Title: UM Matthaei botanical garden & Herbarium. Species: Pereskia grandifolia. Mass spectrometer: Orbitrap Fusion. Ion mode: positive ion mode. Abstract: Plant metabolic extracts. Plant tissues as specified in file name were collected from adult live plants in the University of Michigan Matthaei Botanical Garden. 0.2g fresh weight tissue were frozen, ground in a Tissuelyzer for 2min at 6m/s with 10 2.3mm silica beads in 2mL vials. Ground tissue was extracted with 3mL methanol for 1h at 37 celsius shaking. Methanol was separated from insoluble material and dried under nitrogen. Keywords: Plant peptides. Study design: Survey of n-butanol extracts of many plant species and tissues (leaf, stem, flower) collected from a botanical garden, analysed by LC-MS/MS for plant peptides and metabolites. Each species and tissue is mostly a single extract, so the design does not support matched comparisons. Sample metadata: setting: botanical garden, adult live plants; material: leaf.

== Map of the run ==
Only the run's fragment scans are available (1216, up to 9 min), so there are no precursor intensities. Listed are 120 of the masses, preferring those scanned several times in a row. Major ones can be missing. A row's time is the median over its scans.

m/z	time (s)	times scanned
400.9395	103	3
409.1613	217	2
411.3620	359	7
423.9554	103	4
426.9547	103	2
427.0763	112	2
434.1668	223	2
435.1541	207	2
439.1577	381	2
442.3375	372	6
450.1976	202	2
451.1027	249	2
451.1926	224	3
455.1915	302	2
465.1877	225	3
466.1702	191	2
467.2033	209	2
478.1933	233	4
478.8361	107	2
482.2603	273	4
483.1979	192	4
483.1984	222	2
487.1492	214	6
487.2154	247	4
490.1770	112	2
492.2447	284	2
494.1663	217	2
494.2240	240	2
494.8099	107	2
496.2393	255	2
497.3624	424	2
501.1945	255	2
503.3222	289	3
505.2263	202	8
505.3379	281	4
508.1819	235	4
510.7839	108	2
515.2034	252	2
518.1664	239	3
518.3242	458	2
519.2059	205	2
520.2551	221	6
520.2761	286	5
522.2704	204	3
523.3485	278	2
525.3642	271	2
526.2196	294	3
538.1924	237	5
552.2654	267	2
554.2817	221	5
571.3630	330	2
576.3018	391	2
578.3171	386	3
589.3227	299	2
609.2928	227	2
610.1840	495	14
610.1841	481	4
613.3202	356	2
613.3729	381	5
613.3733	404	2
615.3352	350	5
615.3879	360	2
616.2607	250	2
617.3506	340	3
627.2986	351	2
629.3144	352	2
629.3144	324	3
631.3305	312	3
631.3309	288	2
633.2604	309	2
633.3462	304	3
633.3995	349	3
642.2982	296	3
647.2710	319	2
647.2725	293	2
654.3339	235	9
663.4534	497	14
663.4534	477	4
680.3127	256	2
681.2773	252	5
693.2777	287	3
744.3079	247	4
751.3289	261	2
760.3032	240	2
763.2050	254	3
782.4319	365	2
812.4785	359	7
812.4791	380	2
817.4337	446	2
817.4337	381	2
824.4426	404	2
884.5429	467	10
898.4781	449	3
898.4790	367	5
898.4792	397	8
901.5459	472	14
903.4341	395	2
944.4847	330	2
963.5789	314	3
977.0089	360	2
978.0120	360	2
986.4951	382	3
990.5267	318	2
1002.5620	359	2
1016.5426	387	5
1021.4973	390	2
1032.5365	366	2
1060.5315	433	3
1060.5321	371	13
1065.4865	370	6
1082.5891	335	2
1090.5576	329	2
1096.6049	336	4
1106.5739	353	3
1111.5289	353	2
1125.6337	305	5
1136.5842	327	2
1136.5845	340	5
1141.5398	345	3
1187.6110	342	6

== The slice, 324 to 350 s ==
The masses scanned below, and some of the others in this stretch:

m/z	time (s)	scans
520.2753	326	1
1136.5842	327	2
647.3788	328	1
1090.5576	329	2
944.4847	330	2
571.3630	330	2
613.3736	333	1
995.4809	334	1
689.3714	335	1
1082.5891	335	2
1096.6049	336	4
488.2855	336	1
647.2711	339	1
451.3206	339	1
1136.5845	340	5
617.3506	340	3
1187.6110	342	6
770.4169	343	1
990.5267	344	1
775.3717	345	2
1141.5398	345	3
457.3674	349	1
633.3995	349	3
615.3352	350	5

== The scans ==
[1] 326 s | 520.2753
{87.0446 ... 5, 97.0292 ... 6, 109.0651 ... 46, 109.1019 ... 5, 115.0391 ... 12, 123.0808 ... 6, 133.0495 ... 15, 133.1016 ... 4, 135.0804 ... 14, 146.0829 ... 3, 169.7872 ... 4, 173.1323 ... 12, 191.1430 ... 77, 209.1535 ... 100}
Composition C24H42NO11+; not identified further. Likely class: Fatty Acyls.
Peak assignments:
  m/z 87.0446 C4H7O2+
  m/z 97.0292 C5H5O2+
  m/z 109.0651 C7H9O+
  m/z 109.1019 C8H13+
  m/z 115.0391 C5H7O3+
  m/z 123.0808 C8H11O+
  m/z 133.0495 C5H9O4+
  m/z 133.1016 C10H13+
  m/z 135.0804 C9H11O+
  m/z 173.1323 C13H17+
  m/z 191.1430 C13H19O+
  m/z 209.1535 C13H21O2+

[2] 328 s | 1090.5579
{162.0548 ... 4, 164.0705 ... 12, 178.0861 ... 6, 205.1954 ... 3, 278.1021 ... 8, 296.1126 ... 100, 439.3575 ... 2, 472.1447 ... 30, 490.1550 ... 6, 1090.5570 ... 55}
Tentative composition C56H84NO20+. A better scan would help confirm this.
Peak assignments:
  m/z 164.0705 C9H10NO2+
  m/z 178.0861 C10H12NO2+
  m/z 278.1021 C14H16NO5+
  m/z 296.1126 C14H18NO6+
  m/z 472.1447 C20H26NO12+
  m/z 490.1550 C20H28NO13+
  m/z 1090.5570 precursor

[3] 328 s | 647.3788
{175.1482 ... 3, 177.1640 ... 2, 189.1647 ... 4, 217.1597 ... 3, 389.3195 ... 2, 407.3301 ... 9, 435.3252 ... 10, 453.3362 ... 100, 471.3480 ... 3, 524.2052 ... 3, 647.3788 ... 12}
[M+H]+, C36H54O10, CC1(C(=O)O)CCC2(C)CCC3(C)C(=CC(=O)C4C5(C)CCC(OC6OC(C(=O)O)C(O)C(O)C6O)C(C)(C)C5CCC43C)C2C1, Monoglucuronylglycyrrhetinic acid [level 2] Regioisomers cannot be ruled out by MS2. Compound class: Lipids and lipid-like molecules / Prenol lipids.
Peak assignments:
  m/z 177.1640 C13H21+
  m/z 189.1647 C14H21+
  m/z 217.1597 C15H21O+
  m/z 389.3195 C29H41+
  m/z 407.3301 C29H43O+
  m/z 435.3252 C30H43O2+
  m/z 453.3362 C30H45O3+
  m/z 471.3480 C30H47O4+
  m/z 647.3788 precursor

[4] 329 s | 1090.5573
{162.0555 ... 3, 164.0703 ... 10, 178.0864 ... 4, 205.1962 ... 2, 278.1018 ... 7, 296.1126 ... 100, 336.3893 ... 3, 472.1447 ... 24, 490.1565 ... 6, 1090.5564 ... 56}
Tentative composition C56H84NO20+. A better scan would help confirm this.
Peak assignments:
  m/z 164.0703 C9H10NO2+
  m/z 178.0864 C10H12NO2+
  m/z 278.1018 C14H16NO5+
  m/z 296.1126 C14H18NO6+
  m/z 472.1447 C20H26NO12+
  m/z 1090.5564 precursor

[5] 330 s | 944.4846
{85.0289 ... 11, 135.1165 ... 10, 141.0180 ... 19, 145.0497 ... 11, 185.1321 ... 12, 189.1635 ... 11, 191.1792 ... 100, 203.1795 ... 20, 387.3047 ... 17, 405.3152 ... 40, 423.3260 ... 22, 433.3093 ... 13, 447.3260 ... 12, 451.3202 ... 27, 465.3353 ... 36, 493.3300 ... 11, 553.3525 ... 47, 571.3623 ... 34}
Likely formula C46H70O19 ([M+NH4]+, ion C46H74NO19+).
Peak assignments:
  m/z 85.0289 C4H5O2+
  m/z 135.1165 C10H15+
  m/z 141.0180 C6H5O4+
  m/z 145.0497 C6H9O4+
  m/z 185.1321 C14H17+
  m/z 189.1635 C14H21+
  m/z 191.1792 C14H23+
  m/z 203.1795 C15H23+
  m/z 387.3047 C29H39+
  m/z 405.3152 C29H41O+
  m/z 423.3260 C29H43O2+
  m/z 433.3093 C30H41O2+
  m/z 447.3260 C31H43O2+
  m/z 451.3202 C30H43O3+
  m/z 465.3353 C31H45O3+
  m/z 493.3300 C32H45O4+
  m/z 553.3525 C34H49O6+
  m/z 571.3623 C34H51O7+

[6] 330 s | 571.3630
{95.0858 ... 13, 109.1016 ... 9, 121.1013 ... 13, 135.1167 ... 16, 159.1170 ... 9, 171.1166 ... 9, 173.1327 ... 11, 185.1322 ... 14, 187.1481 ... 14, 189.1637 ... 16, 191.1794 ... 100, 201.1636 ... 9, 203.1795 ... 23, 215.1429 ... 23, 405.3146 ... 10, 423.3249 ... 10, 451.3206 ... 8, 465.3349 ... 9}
Composition C34H51O7+; not identified further. Likely class: Prenol lipids.
Peak assignments:
  m/z 95.0858 C7H11+
  m/z 109.1016 C8H13+
  m/z 121.1013 C9H13+
  m/z 135.1167 C10H15+
  m/z 159.1170 C12H15+
  m/z 171.1166 C13H15+
  m/z 173.1327 C13H17+
  m/z 185.1322 C14H17+
  m/z 187.1481 C14H19+
  m/z 189.1637 C14H21+
  m/z 191.1794 C14H23+
  m/z 201.1636 C15H21+
  m/z 203.1795 C15H23+
  m/z 215.1429 C15H19O+
  m/z 405.3146 C29H41O+
  m/z 423.3249 C29H43O2+
  m/z 451.3206 C30H43O3+

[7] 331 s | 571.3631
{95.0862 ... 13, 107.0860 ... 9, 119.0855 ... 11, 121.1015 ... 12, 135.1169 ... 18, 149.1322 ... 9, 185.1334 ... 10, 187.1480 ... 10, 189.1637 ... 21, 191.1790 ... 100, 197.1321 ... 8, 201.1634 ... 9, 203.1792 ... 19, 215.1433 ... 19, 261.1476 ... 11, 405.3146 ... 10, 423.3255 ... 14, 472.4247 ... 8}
Likely formula C34H50O7 ([M+H]+, ion C34H51O7+). Likely class: Prenol lipids.
Peak assignments:
  m/z 95.0862 C7H11+
  m/z 107.0860 C8H11+
  m/z 119.0855 C9H11+
  m/z 121.1015 C9H13+
  m/z 135.1169 C10H15+
  m/z 149.1322 C11H17+
  m/z 185.1334 C14H17+
  m/z 187.1480 C14H19+
  m/z 189.1637 C14H21+
  m/z 191.1790 C14H23+
  m/z 197.1321 C15H17+
  m/z 201.1634 C15H21+
  m/z 203.1792 C15H23+
  m/z 215.1433 C15H19O+
  m/z 261.1476 C16H21O3+
  m/z 405.3146 C29H41O+
  m/z 423.3255 C29H43O2+

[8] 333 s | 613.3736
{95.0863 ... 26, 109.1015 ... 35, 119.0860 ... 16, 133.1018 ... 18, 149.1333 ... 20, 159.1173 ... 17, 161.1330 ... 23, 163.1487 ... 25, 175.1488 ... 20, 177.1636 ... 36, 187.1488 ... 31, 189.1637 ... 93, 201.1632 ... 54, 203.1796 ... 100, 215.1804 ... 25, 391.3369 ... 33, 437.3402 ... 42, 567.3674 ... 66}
Tentatively CC1(C)CCC2(C(=O)O)CCC3(C)C(=CCC4C5(C)CCC(OC6OC(C(=O)O)C(O)C(O)C6O)C(C)(CO)C5CCC43C)C2C1 or a related isomer (C36H56O10, [M+H-2H2O]+). Likely class: Prenol lipids.
Peak assignments:
  m/z 95.0863 C7H11+
  m/z 109.1015 C8H13+
  m/z 119.0860 C9H11+
  m/z 133.1018 C10H13+
  m/z 149.1333 C11H17+
  m/z 159.1173 C12H15+
  m/z 161.1330 C12H17+
  m/z 163.1487 C12H19+
  m/z 175.1488 C13H19+
  m/z 177.1636 C13H21+
  m/z 187.1488 C14H19+
  m/z 189.1637 C14H21+
  m/z 201.1632 C15H21+
  m/z 203.1796 C15H23+
  m/z 215.1804 C16H23+
  m/z 391.3369 C29H43+
  m/z 437.3402 C30H45O2+
  m/z 567.3674 C35H51O6+ (CH2O2 lost)

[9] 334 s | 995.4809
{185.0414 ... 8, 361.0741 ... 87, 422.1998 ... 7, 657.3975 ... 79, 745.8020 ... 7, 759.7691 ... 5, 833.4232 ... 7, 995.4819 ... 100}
Likely formula C48H76O20 ([M+Na]+, ion C48H76NaO20+). Likely class: Prenol lipids.
Candidates for C48H76O20 [M+Na]+, with the chance of each:
  CC1(C)CCC2(C(=O)OC3OC(CO)C(O)C(O)C3O)C(O)CC3(C)C(=CCC4C5(C)CCC(OC6OC(C(=O)O)C(O)C(O)C6OC6OC(CO)C(O)C(O)C6O)C(C)(C)C5CCC43C)C2C1: 0.20
  Calendasaponin B, CC1(C)CCC2(C(=O)OC3OC(CO)C(O)C(O)C3O)C(O)CC3(C)C(=CCC4C5(C)CCC(OC6OC(C(=O)O)C(O)C(OC7OC(CO)C(O)C(O)C7O)C6O)C(C)(C)C5CCC43C)C2C1: 0.11
  CC1(C)CCC2(C(=O)OC3OC(CO)C(O)C(O)C3O)CCC3(C)C(=CCC4C5(C)CCC(OC6OC(C(=O)O)C(O)C(O)C6OC6OC(CO)C(O)C(O)C6O)C(C)(CO)C5CCC43C)C2C1: 0.10
  CC1(C)CCC2(C(=O)OC3OC(CO)C(OC4OC(C(=O)O)C(O)C(O)C4O)C(O)C3O)C(O)CC3(C)C(=CCC4C5(C)CCC(OC6OC(CO)C(O)C(O)C6O)C(C)(C)C5CCC43C)C2C1 (in silico): 0.03
  CC1(C)CCC2(C(=O)OC3OC(CO)C(O)C(O)C3O)CCC3(C)C(=CCC4C5(C)CCC(OC6OC(CO)C(O)C(O)C6OC6OC(C(=O)O)C(O)C(O)C6O)C(C)(CO)C5CCC43C)C2C1 (in silico): 0.03
  not listed: 0.53
Peak assignments:
  m/z 185.0414 C6H10NaO5+
  m/z 361.0741 C12H18NaO11+
  m/z 657.3975 C36H58NaO9+
  m/z 995.4819 precursor

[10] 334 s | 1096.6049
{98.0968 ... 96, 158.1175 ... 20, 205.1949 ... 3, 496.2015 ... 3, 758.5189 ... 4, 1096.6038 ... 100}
Tentative composition C53H92NO22+. What was isolated is the M+2 isotope of that ion.

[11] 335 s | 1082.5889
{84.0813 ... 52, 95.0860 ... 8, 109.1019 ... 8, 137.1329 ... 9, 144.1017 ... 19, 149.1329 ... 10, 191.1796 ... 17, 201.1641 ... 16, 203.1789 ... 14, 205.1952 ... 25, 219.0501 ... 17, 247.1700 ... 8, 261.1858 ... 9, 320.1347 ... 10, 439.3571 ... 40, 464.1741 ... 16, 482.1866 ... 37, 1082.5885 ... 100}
Low-mass fragments fit 149.1329 C11H17+, 144.1017 C7H14NO2+, 137.1329 C10H17+. No confident formula. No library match.

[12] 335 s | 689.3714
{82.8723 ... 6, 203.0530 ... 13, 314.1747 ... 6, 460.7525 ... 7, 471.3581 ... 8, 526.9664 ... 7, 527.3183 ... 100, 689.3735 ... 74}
Tentative composition C38H55O11+. What was isolated is the M+2 isotope of that ion.

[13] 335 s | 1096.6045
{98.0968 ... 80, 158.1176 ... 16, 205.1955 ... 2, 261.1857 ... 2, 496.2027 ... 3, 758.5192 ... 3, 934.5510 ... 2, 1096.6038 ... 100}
Low-mass fragments fit 158.1176 C8H16NO2+, 98.0968 C6H12N+. No confident formula. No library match.

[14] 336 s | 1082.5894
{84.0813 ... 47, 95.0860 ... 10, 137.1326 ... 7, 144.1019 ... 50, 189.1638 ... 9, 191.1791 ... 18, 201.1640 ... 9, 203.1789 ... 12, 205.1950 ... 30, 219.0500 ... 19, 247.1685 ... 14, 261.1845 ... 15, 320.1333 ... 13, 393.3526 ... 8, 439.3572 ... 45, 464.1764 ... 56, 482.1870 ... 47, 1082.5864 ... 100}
Low-mass fragments fit 144.1019 C7H14NO2+, 137.1326 C10H17+. No confident formula. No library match.

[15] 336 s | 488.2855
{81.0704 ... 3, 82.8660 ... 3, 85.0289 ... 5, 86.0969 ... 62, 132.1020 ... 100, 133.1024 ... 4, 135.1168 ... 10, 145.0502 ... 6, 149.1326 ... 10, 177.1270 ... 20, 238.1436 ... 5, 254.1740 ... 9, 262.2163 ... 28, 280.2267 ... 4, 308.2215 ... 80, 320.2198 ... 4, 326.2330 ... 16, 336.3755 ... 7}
Likely formula C24H41NO9 ([M+H]+, ion C24H42NO9+). Likely class: Carboxylic acids and derivatives.
Peak assignments:
  m/z 85.0289 C4H5O2+
  m/z 86.0969 C5H12N+
  m/z 132.1020 C6H14NO2+
  m/z 135.1168 C10H15+
  m/z 145.0502 C6H9O4+
  m/z 149.1326 C11H17+
  m/z 177.1270 C12H17O+
  m/z 238.1436 C13H20NO3+
  m/z 262.2163 C17H28NO+
  m/z 308.2215 C18H30NO3+
  m/z 326.2330 C18H32NO4+

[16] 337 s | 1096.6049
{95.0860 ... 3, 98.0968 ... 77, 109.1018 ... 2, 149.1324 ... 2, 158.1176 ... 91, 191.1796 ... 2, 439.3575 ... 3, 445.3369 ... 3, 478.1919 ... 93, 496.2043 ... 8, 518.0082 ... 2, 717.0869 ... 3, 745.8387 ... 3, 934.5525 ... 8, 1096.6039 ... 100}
Low-mass fragments fit 158.1176 C8H16NO2+, 98.0968 C6H12N+. No confident formula. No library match.

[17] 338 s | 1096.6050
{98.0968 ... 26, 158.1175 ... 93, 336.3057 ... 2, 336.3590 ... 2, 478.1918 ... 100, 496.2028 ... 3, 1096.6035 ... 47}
Tentative composition C53H92NO22+. What was isolated is the M+2 isotope of that ion.

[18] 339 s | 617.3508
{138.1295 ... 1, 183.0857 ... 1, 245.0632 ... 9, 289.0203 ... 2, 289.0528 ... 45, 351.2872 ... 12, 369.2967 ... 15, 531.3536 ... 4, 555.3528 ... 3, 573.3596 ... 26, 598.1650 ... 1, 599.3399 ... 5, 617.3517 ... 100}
Likely formula C29H54O12 ([M+Na]+, ion C29H54NaO12+).
Peak assignments:
  m/z 245.0632 C8H14NaO7+
  m/z 289.0528 C9H14NaO9+
  m/z 351.2872 C20H40NaO3+
  m/z 369.2967 C20H42NaO4+
  m/z 531.3536 C28H51O9+ (CH3NaO3 lost)
  m/z 573.3596 C28H54NaO10+ (CO2 lost)
  m/z 599.3399 C29H52NaO11+ (H2O lost)
  m/z 617.3517 precursor

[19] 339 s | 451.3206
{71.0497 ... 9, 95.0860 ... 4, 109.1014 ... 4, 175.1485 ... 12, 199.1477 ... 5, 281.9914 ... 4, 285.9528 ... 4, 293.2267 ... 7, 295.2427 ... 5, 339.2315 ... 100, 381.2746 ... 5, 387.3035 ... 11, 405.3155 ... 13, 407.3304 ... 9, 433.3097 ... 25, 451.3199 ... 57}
Tentative composition C30H43O3+.
Peak assignments:
  m/z 71.0497 C4H7O+
  m/z 95.0860 C7H11+
  m/z 109.1014 C8H13+
  m/z 175.1485 C13H19+
  m/z 199.1477 C15H19+
  m/z 293.2267 C22H29+
  m/z 295.2427 C22H31+
  m/z 339.2315 C23H31O2+
  m/z 405.3155 C29H41O+ (CH2O2 lost)
  m/z 407.3304 C29H43O+ (CO2 lost)
  m/z 433.3097 C30H41O2+ (H2O lost)
  m/z 451.3199 precursor

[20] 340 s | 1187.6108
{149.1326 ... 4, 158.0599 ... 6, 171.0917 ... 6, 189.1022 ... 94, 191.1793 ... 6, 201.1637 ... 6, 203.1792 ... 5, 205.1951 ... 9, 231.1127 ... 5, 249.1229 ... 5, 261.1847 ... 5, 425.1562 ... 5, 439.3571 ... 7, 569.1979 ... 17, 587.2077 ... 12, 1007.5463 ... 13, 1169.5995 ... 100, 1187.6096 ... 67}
Neutral losses: H2O to 1169.5995, C6H12O6 to 1007.5463. Low-mass fragments fit 171.0917 C11H11N2+. No confident formula. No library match.

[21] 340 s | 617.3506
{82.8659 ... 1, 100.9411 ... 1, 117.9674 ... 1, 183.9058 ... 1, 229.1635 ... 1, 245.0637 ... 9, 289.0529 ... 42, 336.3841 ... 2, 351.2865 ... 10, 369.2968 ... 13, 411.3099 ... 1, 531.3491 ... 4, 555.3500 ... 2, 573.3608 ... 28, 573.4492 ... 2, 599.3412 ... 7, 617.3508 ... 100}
Likely formula C29H54O12 ([M+Na]+, ion C29H54NaO12+).
Peak assignments:
  m/z 245.0637 C8H14NaO7+
  m/z 289.0529 C9H14NaO9+
  m/z 351.2865 C20H40NaO3+
  m/z 369.2968 C20H42NaO4+
  m/z 531.3491 C26H52NaO9+ (C3H2O3 lost)
  m/z 573.3608 C28H54NaO10+ (CO2 lost)
  m/z 599.3412 C29H52NaO11+ (H2O lost)
  m/z 617.3508 precursor

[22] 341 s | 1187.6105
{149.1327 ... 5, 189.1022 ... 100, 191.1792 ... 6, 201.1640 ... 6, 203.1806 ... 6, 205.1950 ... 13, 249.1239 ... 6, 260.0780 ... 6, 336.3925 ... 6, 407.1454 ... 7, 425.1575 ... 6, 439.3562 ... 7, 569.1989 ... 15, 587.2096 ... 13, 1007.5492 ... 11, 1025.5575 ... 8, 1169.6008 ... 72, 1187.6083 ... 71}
Neutral losses: H2O to 1169.6008, C6H12O6 to 1007.5492. Low-mass fragments fit 149.1327 C11H17+. No confident formula. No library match.

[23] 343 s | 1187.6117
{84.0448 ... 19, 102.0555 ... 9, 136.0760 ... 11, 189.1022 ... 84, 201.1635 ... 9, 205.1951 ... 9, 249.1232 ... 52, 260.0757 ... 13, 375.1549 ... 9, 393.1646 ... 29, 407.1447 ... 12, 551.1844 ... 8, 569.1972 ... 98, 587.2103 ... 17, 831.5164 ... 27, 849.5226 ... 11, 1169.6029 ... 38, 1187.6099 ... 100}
Neutral losses: H2O to 1169.6029. Low-mass fragments fit 136.0760 C8H10NO+, 84.0448 C4H6NO+. Commonly read as 84.0448 (glutamate or glutamine fragment), though other structures fit. No confident formula. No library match.

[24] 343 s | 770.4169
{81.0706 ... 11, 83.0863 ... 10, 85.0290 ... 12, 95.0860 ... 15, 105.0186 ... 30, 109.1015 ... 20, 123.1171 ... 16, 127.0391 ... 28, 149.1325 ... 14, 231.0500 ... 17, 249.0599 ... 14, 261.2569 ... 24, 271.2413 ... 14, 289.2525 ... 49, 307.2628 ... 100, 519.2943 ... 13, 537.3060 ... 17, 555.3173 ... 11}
Low-mass fragments fit 149.1325 C11H17+, 127.0391 C6H7O3+, 123.1171 C9H15+, 109.1015 C8H13+, 105.0186 C3H5O4+, 95.0860 C7H11+. No confident formula. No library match.

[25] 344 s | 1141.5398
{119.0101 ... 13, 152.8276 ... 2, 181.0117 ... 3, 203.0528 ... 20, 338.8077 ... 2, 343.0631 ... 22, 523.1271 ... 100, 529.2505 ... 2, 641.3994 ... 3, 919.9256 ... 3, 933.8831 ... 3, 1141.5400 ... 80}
Composition C54H86NaO24+; not identified further.

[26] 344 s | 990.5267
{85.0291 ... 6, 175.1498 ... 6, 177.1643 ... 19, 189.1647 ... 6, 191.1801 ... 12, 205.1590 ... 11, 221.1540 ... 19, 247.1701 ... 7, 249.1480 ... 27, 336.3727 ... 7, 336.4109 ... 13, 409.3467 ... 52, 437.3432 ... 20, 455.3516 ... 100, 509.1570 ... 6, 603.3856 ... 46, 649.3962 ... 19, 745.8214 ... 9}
Tentatively CC1(C)CCC2(C(=O)OC3OC(CO)C(O)C(O)C3O)CCC3(C)C(=CCC4C5(C)CCC(OC6OC(C(=O)O)C(O)C(O)C6OC6OC(CO)C(O)C(O)C6O)C(C)(CO)C5CCC43C)C2C1 or a related isomer (C48H76O20, [M+NH4]+).
Candidates for C48H76O20 [M+NH4]+, with the chance of each:
  CC1(C)CCC2(C(=O)OC3OC(CO)C(O)C(O)C3O)CCC3(C)C(=CCC4C5(C)CCC(OC6OC(C(=O)O)C(O)C(O)C6OC6OC(CO)C(O)C(O)C6O)C(C)(CO)C5CCC43C)C2C1: 0.05
  Calendasaponin B, CC1(C)CCC2(C(=O)OC3OC(CO)C(O)C(O)C3O)C(O)CC3(C)C(=CCC4C5(C)CCC(OC6OC(C(=O)O)C(O)C(OC7OC(CO)C(O)C(O)C7O)C6O)C(C)(C)C5CCC43C)C2C1: 0.05
  not listed: 0.90
Peak assignments:
  m/z 85.0291 C4H5O2+
  m/z 177.1643 C13H21+
  m/z 189.1647 C14H21+
  m/z 191.1801 C14H23+
  m/z 205.1590 C14H21O+
  m/z 221.1540 C14H21O2+
  m/z 247.1701 C16H23O2+
  m/z 249.1480 C15H21O3+
  m/z 409.3467 C29H45O+
  m/z 455.3516 C30H47O3+
  m/z 649.3962 C36H57O10+

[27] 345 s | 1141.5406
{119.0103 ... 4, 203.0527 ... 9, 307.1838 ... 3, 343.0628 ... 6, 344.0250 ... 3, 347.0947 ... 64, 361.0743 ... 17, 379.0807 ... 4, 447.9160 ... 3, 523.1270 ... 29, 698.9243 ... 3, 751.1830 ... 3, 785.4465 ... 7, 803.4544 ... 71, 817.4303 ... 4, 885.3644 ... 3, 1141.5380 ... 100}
Tentatively CC1(C)CCC2(C(=O)OC3OC(CO)C(O)C(O)C3O)CCC3(C)C(=CCC4C5(C)CCC(OC6OC(C(=O)O)C(O)C(O)C6OC6OC(CO)C(OC7OC(CO)C(O)C(O)C7O)C(O)C6O)C(C)(C)C5CCC43C)C2C1 or a related isomer (C54H86O24, [M+Na]+). Likely class: Prenol lipids.
Peak assignments:
  m/z 119.0103 C5H4NaO2+
  m/z 203.0527 C6H12NaO6+
  m/z 343.0628 C12H16NaO10+
  m/z 347.0947 C12H20NaO10+
  m/z 361.0743 C12H18NaO11+
  m/z 379.0807 C21H15O7+
  m/z 803.4544 C42H68NaO13+
  m/z 1141.5380 precursor

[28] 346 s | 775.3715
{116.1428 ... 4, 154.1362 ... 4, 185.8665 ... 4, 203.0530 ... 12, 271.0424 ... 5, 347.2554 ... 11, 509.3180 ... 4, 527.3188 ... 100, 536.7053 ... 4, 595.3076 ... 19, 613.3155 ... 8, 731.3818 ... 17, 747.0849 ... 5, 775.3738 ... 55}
Neutral losses: CO2 to 731.3818, C6H12O6 to 595.3076. No confident formula. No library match.

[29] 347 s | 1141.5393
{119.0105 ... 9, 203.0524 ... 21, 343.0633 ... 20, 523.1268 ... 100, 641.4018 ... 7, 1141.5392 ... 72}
Composition C54H86NaO24+; not identified further.

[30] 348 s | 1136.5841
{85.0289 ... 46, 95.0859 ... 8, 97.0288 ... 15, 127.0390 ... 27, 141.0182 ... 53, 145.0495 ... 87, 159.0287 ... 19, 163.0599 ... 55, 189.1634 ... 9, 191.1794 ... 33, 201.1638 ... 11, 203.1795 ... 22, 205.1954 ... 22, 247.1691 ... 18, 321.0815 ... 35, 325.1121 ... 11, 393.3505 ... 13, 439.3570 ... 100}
Likely formula C54H86O24 ([M+NH4]+, ion C54H90NO24+). Likely class: Prenol lipids.
Candidates for C54H86O24 [M+NH4]+, with the chance of each:
  Calendulaglycoside A, CC1(C)CCC2(C(=O)OC3OC(CO)C(O)C(O)C3O)CCC3(C)C(=CCC4C5(C)CCC(OC6OC(C(=O)O)C(O)C(OC7OC(CO)C(O)C(O)C7O)C6OC6OC(CO)C(O)C(O)C6O)C(C)(C)C5CCC43C)C2C1: 0.09
  CC1(C)CCC2(C(=O)OC3OC(COC4OC(CO)C(O)C(O)C4O)C(O)C(O)C3O)CCC3(C)C(=CCC4C5(C)CCC(OC6OC(C(=O)O)C(O)C(OC7OC(CO)C(O)C(O)C7O)C6O)C(C)(C)C5CCC43C)C2C1: 0.05
  not listed: 0.86
Peak assignments:
  m/z 85.0289 C4H5O2+
  m/z 95.0859 C7H11+
  m/z 97.0288 C5H5O2+
  m/z 127.0390 C6H7O3+
  m/z 141.0182 C6H5O4+
  m/z 145.0495 C6H9O4+
  m/z 159.0287 C6H7O5+
  m/z 163.0599 C6H11O5+
  m/z 189.1634 C14H21+
  m/z 191.1794 C14H23+
  m/z 201.1638 C15H21+
  m/z 203.1795 C15H23+
  m/z 205.1954 C15H25+
  m/z 247.1691 C16H23O2+
  m/z 321.0815 C12H17O10+
  m/z 325.1121 C12H21O10+
  m/z 393.3505 C29H45+
  m/z 439.3570 C30H47O2+

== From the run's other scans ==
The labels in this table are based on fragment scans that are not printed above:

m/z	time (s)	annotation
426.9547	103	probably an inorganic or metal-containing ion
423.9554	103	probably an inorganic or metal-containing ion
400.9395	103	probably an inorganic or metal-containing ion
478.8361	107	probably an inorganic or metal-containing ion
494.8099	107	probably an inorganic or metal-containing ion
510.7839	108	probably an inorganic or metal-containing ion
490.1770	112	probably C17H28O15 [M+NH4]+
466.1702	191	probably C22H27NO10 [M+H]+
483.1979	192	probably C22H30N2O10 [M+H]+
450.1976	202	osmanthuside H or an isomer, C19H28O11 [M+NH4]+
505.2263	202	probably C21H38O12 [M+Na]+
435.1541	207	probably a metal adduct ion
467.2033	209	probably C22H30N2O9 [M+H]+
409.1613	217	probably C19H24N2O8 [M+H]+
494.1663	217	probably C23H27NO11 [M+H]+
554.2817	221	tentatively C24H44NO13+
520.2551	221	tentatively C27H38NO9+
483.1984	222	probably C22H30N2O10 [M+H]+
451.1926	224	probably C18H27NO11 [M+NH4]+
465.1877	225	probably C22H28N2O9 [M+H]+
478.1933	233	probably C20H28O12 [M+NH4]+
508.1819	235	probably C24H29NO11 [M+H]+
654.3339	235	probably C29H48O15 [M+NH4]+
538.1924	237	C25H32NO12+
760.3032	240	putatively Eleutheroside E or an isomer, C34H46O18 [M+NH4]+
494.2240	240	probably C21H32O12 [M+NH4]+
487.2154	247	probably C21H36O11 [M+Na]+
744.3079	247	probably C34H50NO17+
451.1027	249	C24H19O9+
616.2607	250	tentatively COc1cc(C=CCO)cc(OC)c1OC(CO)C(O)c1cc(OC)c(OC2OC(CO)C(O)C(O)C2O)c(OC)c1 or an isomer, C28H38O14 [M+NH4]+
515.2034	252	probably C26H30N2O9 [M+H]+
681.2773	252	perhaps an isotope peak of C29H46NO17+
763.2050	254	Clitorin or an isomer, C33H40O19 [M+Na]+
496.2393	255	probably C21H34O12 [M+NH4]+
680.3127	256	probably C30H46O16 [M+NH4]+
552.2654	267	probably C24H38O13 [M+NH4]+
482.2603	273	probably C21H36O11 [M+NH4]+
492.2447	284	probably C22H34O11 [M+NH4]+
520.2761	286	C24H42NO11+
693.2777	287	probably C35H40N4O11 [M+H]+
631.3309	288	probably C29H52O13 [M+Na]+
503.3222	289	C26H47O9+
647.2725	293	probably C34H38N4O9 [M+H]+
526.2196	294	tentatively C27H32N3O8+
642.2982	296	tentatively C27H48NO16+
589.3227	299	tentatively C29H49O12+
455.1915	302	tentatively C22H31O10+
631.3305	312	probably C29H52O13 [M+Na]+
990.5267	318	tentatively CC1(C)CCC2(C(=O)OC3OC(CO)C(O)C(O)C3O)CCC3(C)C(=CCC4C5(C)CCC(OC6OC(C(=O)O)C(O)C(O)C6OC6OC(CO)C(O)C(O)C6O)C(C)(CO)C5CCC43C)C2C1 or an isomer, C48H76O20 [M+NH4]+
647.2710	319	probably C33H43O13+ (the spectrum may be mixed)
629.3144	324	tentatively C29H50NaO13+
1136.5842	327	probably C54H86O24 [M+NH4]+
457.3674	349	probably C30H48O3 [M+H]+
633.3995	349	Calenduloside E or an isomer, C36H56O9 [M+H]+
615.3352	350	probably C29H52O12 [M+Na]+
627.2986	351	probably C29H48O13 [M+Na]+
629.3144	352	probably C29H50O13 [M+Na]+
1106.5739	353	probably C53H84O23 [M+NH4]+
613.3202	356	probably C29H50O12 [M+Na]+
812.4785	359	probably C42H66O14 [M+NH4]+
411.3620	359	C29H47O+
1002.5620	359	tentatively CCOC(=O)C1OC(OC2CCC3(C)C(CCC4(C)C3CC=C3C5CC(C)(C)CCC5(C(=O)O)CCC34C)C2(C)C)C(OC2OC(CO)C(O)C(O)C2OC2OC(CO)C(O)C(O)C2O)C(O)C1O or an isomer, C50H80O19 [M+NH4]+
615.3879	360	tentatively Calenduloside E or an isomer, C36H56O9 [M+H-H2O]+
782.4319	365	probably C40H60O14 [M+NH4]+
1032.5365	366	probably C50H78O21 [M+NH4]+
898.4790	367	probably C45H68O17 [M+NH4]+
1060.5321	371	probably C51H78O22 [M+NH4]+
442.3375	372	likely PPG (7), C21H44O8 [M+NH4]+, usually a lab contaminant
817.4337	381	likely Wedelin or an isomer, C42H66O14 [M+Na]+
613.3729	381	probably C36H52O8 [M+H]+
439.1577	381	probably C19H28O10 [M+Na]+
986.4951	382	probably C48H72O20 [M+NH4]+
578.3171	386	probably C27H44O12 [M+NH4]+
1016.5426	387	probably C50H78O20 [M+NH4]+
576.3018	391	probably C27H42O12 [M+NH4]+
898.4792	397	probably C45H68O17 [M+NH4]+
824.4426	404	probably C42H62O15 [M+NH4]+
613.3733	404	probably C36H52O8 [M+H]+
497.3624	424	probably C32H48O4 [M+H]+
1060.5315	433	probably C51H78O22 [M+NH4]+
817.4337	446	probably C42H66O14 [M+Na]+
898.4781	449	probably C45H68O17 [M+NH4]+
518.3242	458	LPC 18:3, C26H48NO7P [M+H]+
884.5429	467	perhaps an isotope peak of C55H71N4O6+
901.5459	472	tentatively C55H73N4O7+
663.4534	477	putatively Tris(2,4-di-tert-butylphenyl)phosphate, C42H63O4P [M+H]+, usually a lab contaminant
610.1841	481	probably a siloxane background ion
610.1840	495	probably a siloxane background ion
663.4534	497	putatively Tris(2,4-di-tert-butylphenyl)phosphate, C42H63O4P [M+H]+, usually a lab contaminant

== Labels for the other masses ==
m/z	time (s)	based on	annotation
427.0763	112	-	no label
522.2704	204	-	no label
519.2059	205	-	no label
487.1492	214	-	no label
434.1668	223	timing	probably [M+H]+ of the molecule that gives 451.1926 (C18H27NO11)
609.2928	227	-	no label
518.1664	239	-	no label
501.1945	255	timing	probably [M+Na]+ of the molecule that gives 496.2393 (C21H34O12)
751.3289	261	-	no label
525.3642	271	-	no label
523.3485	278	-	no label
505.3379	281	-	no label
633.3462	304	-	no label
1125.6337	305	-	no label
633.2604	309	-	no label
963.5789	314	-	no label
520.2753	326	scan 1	C24H42NO11+
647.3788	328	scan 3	putatively Monoglucuronylglycyrrhetinic acid or an isomer, C36H54O10 [M+H]+
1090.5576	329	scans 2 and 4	tentatively C56H84NO20+
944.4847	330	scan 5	probably C46H70O19 [M+NH4]+
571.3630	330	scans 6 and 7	probably C34H50O7 [M+H]+
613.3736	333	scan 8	tentatively CC1(C)CCC2(C(=O)O)CCC3(C)C(=CCC4C5(C)CCC(OC6OC(C(=O)O)C(O)C(O)C6O)C(C)(CO)C5CCC43C)C2C1 or an isomer, C36H56O10 [M+H-2H2O]+
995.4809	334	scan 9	probably C48H76O20 [M+Na]+
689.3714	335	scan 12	perhaps an isotope peak of C38H55O11+
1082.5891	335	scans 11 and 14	no label
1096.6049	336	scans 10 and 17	perhaps an isotope peak of C53H92NO22+
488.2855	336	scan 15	probably C24H41NO9 [M+H]+
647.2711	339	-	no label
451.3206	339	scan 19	tentatively C30H43O3+
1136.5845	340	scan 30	probably C54H86O24 [M+NH4]+
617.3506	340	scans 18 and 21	probably C29H54O12 [M+Na]+
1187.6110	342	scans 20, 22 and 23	no label
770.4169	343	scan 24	no label
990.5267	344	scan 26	tentatively CC1(C)CCC2(C(=O)OC3OC(CO)C(O)C(O)C3O)CCC3(C)C(=CCC4C5(C)CCC(OC6OC(C(=O)O)C(O)C(O)C6OC6OC(CO)C(O)C(O)C6O)C(C)(CO)C5CCC43C)C2C1 or an isomer, C48H76O20 [M+NH4]+
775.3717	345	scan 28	no label
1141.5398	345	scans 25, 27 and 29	tentatively CC1(C)CCC2(C(=O)OC3OC(CO)C(O)C(O)C3O)CCC3(C)C(=CCC4C5(C)CCC(OC6OC(C(=O)O)C(O)C(O)C6OC6OC(CO)C(OC7OC(CO)C(O)C(O)C7O)C(O)C6O)C(C)(C)C5CCC43C)C2C1 or an isomer, C54H86O24 [M+Na]+
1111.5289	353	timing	probably [M+Na]+ of the molecule that gives 1106.5739 (C53H84O23)
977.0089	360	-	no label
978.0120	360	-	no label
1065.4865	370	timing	probably [M+Na]+ of the molecule that gives 1060.5321 (C51H78O22)
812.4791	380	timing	probably [M+NH4]+ of the molecule that gives 817.4337 (likely Wedelin or an isomer)
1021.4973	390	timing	probably [M+Na]+ of the molecule that gives 1016.5426 (C50H78O20)
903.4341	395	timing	probably [M+Na]+ of the molecule that gives 898.4792 (C45H68O17)

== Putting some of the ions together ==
- At 224 s, 2 masses probably come from one molecule, C18H27NO11: 451.1926 [M+NH4]+ and 434.1668 [M+H]+.
- At 255 s, 2 masses probably come from one molecule, C21H34O12: 496.2393 [M+NH4]+ and 501.1945 [M+Na]+.
- At 353 s, 2 masses probably come from one molecule, C53H84O23: 1106.5739 [M+NH4]+ and 1111.5289 [M+Na]+.
- At 371 s, 2 masses probably come from one molecule, C51H78O22: 1060.5321 [M+NH4]+ and 1065.4865 [M+Na]+.
- At 381 s, 2 masses probably come from one molecule, likely Wedelin or an isomer (C42H66O14): 817.4337 [M+Na]+ and 812.4791 [M+NH4]+.
- At 387 s, 2 masses probably come from one molecule, C50H78O20: 1016.5426 [M+NH4]+ and 1021.4973 [M+Na]+.
- At 397 s, 2 masses probably come from one molecule, C45H68O17: 898.4792 [M+NH4]+ and 903.4341 [M+Na]+.